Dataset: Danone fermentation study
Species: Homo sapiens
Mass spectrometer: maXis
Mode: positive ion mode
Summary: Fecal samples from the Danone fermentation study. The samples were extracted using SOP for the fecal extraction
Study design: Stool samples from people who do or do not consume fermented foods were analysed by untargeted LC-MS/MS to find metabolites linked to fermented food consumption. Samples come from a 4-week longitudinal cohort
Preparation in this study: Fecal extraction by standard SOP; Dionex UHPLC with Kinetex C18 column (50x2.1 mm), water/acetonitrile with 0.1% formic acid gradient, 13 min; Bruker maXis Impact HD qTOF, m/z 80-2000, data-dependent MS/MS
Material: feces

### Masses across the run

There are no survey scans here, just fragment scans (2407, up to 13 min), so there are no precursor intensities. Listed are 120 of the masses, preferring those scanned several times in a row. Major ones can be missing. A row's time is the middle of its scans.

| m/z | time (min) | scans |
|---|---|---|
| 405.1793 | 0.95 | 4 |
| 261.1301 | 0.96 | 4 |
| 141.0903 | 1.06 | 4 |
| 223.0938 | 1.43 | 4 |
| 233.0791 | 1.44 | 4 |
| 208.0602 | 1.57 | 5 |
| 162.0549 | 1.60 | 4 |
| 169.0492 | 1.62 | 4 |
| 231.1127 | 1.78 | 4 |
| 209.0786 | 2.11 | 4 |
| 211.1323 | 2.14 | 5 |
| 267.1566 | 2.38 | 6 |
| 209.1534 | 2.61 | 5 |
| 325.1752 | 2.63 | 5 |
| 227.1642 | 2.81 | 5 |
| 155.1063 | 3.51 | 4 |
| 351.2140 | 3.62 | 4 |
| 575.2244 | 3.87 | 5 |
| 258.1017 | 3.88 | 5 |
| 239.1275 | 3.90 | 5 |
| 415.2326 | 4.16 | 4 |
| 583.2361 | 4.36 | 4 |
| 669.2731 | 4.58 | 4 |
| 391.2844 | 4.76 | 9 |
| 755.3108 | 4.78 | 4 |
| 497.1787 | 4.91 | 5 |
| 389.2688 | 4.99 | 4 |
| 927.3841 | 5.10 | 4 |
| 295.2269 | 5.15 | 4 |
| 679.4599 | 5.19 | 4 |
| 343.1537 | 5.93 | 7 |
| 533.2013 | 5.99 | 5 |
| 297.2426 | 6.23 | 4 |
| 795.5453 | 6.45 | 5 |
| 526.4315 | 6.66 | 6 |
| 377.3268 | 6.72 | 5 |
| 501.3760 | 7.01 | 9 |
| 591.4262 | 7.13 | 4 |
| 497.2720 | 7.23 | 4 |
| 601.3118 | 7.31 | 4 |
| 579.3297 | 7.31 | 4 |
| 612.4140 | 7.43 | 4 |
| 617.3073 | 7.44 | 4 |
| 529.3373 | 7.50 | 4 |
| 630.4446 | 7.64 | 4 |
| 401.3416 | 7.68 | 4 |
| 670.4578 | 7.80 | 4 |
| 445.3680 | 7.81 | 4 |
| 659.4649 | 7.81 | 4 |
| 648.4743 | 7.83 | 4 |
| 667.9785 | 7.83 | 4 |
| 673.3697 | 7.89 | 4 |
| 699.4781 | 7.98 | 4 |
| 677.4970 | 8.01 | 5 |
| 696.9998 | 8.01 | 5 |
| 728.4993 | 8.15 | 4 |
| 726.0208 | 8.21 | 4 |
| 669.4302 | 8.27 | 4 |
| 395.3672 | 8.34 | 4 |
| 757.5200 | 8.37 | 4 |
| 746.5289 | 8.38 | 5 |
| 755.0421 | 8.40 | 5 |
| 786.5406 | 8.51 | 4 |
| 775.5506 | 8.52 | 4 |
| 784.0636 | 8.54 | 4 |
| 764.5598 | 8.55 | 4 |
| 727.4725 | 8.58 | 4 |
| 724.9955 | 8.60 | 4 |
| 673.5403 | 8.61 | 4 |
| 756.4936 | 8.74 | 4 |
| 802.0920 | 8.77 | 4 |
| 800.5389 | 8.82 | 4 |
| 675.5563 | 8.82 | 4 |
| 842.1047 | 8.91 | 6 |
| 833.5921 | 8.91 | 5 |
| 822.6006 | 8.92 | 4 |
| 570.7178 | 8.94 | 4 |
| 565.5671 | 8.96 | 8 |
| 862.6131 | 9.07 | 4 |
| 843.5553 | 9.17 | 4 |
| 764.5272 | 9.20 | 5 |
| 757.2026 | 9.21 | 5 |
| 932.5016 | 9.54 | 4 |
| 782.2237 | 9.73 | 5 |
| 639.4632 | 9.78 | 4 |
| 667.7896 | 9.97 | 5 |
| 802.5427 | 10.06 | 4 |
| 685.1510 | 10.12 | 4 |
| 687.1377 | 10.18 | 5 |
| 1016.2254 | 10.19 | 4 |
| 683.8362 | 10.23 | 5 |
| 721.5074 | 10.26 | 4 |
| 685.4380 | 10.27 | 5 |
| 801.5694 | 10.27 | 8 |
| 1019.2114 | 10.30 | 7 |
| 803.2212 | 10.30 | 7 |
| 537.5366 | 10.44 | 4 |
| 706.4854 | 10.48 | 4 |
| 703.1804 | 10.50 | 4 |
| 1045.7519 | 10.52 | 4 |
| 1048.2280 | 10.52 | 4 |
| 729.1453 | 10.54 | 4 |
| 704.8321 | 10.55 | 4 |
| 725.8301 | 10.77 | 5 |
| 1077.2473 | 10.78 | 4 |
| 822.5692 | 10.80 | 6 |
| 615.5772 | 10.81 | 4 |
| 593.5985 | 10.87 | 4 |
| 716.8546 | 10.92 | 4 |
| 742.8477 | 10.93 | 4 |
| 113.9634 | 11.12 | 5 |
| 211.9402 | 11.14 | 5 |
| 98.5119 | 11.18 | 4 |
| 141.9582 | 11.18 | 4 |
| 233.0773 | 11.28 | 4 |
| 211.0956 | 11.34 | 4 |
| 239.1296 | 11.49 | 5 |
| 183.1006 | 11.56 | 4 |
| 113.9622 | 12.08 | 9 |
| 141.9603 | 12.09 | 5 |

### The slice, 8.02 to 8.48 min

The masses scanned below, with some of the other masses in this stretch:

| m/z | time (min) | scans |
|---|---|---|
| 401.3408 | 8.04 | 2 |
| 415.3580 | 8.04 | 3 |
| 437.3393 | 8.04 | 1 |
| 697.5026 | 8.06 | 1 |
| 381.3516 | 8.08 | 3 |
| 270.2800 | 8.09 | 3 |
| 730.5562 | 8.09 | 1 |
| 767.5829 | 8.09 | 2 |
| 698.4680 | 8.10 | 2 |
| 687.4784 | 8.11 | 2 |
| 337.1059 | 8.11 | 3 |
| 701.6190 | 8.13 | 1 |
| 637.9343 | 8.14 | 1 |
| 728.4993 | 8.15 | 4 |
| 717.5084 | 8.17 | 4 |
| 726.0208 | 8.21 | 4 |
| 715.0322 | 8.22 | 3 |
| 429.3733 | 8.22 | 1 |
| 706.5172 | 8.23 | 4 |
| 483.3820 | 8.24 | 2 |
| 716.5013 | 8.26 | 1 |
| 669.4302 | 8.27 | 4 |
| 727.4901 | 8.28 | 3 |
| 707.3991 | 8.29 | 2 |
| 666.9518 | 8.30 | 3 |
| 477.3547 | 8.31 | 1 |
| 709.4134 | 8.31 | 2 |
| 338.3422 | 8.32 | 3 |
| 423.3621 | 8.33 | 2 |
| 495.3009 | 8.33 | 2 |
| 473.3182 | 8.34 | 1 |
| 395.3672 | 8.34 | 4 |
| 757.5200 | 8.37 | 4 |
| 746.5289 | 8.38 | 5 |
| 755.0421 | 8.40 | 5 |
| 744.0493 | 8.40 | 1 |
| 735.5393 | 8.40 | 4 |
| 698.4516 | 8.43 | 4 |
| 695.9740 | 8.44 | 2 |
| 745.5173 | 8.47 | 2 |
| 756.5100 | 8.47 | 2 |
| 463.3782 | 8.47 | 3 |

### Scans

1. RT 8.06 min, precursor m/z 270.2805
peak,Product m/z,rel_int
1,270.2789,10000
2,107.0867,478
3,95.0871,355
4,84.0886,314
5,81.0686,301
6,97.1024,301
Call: Tentative composition C17H36NO+. A better scan would help confirm this.

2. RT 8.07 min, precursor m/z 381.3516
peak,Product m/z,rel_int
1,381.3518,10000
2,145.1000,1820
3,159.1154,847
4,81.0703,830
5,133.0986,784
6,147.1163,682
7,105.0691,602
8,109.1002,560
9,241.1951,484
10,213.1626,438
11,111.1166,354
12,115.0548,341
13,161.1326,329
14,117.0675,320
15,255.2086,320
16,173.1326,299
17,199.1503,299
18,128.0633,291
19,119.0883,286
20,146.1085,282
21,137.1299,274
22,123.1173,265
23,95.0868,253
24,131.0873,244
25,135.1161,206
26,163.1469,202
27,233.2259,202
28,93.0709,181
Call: Tentative composition C28H45+. Estimated probability 0.67.
Annotated peaks:
- 81.0703: C6H9+
- 105.0691: C8H9+
- 109.1002: C8H13+
- 111.1166: C8H15+
- 115.0548: C9H7+
- 123.1173: C9H15+
- 135.1161: C10H15+
- 145.1000: C11H13+
- 146.1085: C11H14+•
- 147.1163: C11H15+
- 161.1326: C12H17+
- 173.1326: C13H17+
- 213.1626: C16H21+
- 233.2259: C17H29+
- 241.1951: C18H25+
- 381.3518: C28H45+ precursor

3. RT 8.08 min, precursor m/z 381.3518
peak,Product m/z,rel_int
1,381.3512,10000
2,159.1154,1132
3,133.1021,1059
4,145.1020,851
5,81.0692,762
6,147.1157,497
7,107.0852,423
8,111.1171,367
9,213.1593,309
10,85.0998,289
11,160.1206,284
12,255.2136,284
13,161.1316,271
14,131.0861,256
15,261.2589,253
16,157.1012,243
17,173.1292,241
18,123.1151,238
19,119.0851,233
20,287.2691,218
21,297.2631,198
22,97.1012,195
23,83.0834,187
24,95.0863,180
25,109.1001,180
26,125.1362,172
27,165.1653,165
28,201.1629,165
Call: Tentative composition C28H45+. A better scan would help confirm this.

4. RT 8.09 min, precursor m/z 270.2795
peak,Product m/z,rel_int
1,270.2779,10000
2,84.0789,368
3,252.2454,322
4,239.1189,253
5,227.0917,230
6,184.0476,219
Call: Tentative composition C17H36NO+.

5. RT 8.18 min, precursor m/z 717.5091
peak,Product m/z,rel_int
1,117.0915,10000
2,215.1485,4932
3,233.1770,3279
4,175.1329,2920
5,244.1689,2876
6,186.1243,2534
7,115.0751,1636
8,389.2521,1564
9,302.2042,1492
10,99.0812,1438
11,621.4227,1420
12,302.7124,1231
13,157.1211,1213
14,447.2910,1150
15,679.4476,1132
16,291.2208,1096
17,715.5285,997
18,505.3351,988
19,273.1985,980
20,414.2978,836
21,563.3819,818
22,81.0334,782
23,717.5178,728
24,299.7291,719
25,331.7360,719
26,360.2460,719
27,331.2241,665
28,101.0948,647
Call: Small ions: 117.0915 C6H13O2+, 99.0812 C6H11O+. No formula scored well. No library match.

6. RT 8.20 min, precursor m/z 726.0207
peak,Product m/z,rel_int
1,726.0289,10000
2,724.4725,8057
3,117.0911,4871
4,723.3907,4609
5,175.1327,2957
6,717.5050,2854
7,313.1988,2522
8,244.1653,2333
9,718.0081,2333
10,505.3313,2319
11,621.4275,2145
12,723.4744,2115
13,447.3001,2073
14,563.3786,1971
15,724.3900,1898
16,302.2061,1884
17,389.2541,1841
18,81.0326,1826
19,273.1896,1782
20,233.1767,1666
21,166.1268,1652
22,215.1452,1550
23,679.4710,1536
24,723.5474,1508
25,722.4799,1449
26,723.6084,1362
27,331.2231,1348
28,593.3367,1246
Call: Small ions: 117.0911 C6H13O2+. No formula scored well. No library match.

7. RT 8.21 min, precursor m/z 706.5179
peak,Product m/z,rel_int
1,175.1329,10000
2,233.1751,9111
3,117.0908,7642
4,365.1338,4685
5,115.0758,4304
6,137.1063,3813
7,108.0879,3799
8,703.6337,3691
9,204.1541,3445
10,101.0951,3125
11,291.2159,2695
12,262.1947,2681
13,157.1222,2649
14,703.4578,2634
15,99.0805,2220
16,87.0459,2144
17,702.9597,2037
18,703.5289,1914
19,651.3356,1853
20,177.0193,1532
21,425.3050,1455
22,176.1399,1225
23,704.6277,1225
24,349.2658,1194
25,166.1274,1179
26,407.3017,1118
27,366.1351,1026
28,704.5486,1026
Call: Small ions: 157.1222 C9H17O2+, 137.1063 C8H13N2+, 115.0758 C6H11O2+, 99.0805 C6H11O+. No formula scored well. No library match.

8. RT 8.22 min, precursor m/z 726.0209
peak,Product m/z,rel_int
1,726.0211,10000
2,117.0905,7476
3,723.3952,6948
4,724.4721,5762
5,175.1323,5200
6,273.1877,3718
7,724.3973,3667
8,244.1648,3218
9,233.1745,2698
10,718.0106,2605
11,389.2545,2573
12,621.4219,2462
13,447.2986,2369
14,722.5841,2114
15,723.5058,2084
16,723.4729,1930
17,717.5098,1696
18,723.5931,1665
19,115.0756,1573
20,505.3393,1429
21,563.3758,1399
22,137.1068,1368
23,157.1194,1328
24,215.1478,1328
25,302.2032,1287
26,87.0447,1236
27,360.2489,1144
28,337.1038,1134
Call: Small ions: 137.1068 C8H13N2+, 115.0756 C6H11O2+, 87.0447 C4H7O2+. No formula scored well. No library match.

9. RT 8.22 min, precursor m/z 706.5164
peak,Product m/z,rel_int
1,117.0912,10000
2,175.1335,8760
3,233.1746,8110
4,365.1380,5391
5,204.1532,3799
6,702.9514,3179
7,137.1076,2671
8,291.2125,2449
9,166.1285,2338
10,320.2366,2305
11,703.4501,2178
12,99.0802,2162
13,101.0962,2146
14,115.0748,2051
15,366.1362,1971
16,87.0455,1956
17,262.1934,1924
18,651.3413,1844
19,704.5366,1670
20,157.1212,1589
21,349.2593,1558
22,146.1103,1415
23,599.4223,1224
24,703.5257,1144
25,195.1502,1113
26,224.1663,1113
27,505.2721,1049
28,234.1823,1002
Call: Small ions: 137.1076 C8H13N2+, 117.0912 C6H13O2+, 101.0962 C6H13O+. No formula scored well. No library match.

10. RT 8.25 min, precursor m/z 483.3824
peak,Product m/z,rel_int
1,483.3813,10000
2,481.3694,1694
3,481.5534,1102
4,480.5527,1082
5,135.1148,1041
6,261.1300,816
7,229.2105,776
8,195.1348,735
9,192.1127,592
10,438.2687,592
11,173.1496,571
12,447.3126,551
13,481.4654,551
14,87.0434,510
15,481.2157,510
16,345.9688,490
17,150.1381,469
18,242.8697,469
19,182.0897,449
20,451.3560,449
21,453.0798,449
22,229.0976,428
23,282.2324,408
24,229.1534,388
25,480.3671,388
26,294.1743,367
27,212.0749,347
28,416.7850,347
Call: Tentative composition C32H51O3+. A better scan would help confirm this.

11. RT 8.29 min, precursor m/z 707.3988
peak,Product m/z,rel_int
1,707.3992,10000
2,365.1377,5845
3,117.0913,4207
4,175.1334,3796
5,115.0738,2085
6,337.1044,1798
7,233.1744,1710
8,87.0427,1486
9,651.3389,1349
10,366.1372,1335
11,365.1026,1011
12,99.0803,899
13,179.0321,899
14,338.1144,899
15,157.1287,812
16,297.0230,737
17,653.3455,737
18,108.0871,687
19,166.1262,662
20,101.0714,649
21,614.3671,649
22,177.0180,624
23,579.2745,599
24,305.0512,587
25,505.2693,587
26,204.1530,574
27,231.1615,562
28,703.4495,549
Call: Small ions: 117.0913 C6H13O2+, 101.0714 C4H9N2O+. No formula scored well. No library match.

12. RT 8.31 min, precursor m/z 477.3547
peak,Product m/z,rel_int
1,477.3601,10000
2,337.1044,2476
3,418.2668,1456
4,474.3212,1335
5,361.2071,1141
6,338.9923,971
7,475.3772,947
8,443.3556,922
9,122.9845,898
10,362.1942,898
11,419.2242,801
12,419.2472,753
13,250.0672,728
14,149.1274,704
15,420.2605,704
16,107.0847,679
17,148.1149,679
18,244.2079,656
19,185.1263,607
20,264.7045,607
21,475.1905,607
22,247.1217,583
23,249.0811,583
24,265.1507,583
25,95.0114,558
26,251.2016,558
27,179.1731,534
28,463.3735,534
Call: Small ions: 149.1274 C6H17N2O2+, 107.0847 C8H11+. No formula scored well. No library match.

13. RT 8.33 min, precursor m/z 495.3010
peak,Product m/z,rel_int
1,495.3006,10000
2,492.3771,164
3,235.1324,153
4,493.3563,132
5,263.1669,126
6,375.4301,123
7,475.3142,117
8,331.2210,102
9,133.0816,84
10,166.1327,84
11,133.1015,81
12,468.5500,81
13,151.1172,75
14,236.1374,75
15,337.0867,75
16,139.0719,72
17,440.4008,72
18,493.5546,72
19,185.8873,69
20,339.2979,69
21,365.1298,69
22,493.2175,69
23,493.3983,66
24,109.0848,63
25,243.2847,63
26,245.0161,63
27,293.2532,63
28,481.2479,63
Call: Tentative composition C29H45NaO3P+. This ion alone may not settle the call.

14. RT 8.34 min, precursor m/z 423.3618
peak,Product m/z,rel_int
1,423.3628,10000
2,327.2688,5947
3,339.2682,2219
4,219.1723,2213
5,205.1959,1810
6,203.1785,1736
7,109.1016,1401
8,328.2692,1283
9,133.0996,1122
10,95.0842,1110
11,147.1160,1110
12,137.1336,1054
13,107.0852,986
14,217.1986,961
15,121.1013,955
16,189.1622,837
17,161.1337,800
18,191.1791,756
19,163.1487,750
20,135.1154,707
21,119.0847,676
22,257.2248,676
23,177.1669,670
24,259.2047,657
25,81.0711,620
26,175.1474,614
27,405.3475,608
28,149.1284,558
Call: Ion C30H47O+, likely [M+H]+ of C30H46O; structure open. Estimated probability 0.83.
Annotated peaks:
- 107.0852: C8H11+
- 109.1016: C8H13+
- 119.0847: C9H11+
- 121.1013: C9H13+
- 147.1160: C11H15+
- 163.1487: C12H19+
- 175.1474: C13H19+
- 191.1791: C14H23+
- 203.1785: C15H23+
- 205.1959: C15H25+
- 257.2248: C19H29+
- 259.2047: C18H27O+
- 327.2688: C23H35O+
- 339.2682: C24H35O+
- 423.3628: C30H47O+ precursor

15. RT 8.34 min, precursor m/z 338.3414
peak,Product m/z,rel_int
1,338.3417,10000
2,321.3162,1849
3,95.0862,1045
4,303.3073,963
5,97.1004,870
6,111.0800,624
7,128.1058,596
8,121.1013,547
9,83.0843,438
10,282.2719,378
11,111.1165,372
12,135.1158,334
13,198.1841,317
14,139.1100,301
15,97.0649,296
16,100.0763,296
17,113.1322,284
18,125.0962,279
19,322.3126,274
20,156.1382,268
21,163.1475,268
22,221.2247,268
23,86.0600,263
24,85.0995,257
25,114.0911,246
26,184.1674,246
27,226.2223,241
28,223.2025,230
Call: Probably FA 22:1 amide, C22H43NO, as [M+H]+. Estimated probability 0.75.
Annotated peaks:
- 86.0600: C4H8NO+
- 95.0862: C7H11+
- 97.0649: C6H9O+
- 97.1004: C7H13+
- 100.0763: C5H10NO+
- 111.0800: C7H11O+
- 111.1165: C8H15+
- 113.1322: C8H17+
- 114.0911: C6H12NO+
- 121.1013: C9H13+
- 125.0962: C8H13O+
- 128.1058: C7H14NO+
- 135.1158: C10H15+
- 156.1382: C9H18NO+
- 163.1475: C12H19+
- 198.1841: C12H24NO+
- 321.3162: C22H41O+
- 338.3417: C22H44NO+ precursor

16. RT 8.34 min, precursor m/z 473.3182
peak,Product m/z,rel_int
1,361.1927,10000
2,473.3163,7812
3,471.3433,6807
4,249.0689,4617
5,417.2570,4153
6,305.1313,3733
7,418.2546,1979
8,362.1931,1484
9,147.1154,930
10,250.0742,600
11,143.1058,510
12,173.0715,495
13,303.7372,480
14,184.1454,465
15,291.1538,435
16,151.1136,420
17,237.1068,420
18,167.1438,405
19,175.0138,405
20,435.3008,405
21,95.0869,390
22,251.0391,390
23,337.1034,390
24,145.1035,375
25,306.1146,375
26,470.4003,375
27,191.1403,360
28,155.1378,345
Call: Ion C29H46O3P+, likely [M+H]+ of C29H45O3P; structure open. Estimated probability 0.87. Likely class: Benzene and substituted derivatives. A better scan would help confirm this.
Annotated peaks:
- 305.1313: C17H22O3P+
- 361.1927: C21H30O3P+
- 417.2570: C25H38O3P+
- 435.3008: C26H44O3P+
- 473.3163: C29H46O3P+ precursor
Chance of each structure for C29H45O3P [M+H]+:
- 22% CC(C)(C)c1ccc(OP(C)(=O)Oc2ccc(C(C)(C)C)cc2C(C)(C)C)c(C(C)(C)C)c1
- 12% bis(2,4-ditert-butylphenyl) methyl phosphite, COP(Oc1ccc(C(C)(C)C)cc1C(C)(C)C)Oc1ccc(C(C)(C)C)cc1C(C)(C)C
- 10% Cc1cc(C(C)(C)C)c(OP(O)Oc2ccc(C(C)(C)C)cc2C(C)(C)C)c(C(C)(C)C)c1
- 56% other

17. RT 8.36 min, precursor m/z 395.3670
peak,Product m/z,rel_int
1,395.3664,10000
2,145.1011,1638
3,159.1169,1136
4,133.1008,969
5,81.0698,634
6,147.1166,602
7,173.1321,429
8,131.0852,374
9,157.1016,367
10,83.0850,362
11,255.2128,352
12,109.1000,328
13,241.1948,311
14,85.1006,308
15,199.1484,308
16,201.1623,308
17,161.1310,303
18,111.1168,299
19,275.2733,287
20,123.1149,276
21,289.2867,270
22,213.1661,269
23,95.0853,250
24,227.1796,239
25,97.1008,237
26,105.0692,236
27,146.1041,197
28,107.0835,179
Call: Tentative composition C29H47+. Estimated probability 0.88. Likely class: Steroids and steroid derivatives.
Annotated peaks:
- 81.0698: C6H9+
- 83.0850: C6H11+
- 85.1006: C6H13+
- 95.0853: C7H11+
- 97.1008: C7H13+
- 105.0692: C8H9+
- 111.1168: C8H15+
- 131.0852: C10H11+
- 133.1008: C10H13+
- 145.1011: C11H13+
- 147.1166: C11H15+
- 157.1016: C12H13+
- 159.1169: C12H15+
- 173.1321: C13H17+
- 199.1484: C15H19+
- 227.1796: C17H23+
- 241.1948: C18H25+
- 275.2733: C20H35+
- 395.3664: C29H47+ precursor
Chance of each structure:
- 19% Ikshusterol, CCC(CCC(C)C1CCC2C3C(O)C=C4CC(O)CCC4(C)C3CCC12C)C(C)C as [M+H-2H2O]+
- 4% Stigmast-4-ene-3,6-diol, CCC(CCC(C)C1CCC2C3CC(O)C4=CC(O)CCC4(C)C3CCC12C)C(C)C as [M+H-2H2O]+
- 4% CCC(CCC(C)C1CCC2C3C=CC4=CC=CCC4(C)C3CCC12C)C(C)C as [M+H]+
- 73% other

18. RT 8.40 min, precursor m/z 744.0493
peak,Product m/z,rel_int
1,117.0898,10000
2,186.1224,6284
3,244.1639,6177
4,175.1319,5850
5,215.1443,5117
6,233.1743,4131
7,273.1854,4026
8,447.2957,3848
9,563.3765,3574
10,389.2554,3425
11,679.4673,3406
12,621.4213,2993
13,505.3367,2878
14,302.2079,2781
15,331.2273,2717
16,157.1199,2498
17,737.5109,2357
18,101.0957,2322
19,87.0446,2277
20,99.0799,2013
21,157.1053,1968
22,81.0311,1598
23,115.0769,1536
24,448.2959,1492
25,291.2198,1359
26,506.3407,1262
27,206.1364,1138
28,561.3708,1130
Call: Small ions: 87.0446 C4H7O2+. No formula scored well. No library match.

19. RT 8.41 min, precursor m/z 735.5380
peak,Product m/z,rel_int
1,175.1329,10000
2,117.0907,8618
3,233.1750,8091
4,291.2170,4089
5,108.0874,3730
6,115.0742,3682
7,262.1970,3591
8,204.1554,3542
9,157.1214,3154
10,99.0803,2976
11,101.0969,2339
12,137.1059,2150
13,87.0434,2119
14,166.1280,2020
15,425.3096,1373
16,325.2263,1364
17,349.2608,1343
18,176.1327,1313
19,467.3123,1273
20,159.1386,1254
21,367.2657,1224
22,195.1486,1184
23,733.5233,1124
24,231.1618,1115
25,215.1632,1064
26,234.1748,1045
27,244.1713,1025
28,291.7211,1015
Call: Small ions: 159.1386 C9H19O2+, 87.0434 C4H7O2+. No formula scored well. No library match.

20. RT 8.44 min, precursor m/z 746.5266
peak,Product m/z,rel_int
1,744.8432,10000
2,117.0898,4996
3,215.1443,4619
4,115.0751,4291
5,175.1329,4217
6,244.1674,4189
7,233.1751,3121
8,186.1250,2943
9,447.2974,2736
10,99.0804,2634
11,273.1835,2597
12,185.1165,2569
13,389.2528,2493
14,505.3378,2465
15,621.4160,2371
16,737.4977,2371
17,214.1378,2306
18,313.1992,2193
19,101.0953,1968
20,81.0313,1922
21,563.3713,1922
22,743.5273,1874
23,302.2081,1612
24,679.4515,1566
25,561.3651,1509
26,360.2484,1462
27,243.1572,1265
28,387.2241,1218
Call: No formula scored well. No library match.

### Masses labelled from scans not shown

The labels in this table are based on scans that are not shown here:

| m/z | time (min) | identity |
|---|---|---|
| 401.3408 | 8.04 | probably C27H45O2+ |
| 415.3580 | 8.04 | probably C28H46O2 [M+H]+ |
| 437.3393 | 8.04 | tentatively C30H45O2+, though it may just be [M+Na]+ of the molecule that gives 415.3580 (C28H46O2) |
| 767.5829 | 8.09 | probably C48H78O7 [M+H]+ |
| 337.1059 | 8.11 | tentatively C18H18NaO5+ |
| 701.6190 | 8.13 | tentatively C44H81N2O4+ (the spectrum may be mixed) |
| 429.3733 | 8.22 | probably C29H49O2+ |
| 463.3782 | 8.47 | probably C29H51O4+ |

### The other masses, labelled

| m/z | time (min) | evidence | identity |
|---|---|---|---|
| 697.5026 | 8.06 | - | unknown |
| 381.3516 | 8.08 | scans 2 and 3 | tentatively C28H45+ |
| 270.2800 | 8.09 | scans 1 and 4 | tentatively C17H36NO+ |
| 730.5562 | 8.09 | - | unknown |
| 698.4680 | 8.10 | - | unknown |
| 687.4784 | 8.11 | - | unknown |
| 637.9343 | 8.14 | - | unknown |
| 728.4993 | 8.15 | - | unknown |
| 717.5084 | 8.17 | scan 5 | unknown |
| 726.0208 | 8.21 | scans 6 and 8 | unknown |
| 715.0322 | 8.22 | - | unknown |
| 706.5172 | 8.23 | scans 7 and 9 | unknown |
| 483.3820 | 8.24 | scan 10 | tentatively C32H51O3+ |
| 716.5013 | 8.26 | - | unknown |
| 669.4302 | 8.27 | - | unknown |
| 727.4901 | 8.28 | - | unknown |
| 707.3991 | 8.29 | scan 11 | unknown |
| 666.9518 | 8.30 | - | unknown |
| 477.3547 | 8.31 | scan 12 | unknown |
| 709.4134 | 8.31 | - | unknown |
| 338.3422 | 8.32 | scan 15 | likely FA 22:1 amide, C22H43NO [M+H]+, usually a lab contaminant |
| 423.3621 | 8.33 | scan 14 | probably C30H46O [M+H]+ |
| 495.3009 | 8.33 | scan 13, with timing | probably [M+Na]+ of the molecule that gives 473.3182 (C29H45O3P) |
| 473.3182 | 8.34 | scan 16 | probably C29H45O3P [M+H]+ |
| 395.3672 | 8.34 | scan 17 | tentatively C29H47+ |
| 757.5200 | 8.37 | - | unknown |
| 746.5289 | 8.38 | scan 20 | unknown |
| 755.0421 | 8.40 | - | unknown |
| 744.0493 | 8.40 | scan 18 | unknown |
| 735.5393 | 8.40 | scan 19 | unknown |
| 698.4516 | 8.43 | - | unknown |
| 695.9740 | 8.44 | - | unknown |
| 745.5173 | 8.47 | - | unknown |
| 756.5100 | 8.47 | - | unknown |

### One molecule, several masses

- At 8.34 min, 2 masses probably come from one molecule, C29H45O3P: 473.3182 [M+H]+ and 495.3009 [M+Na]+.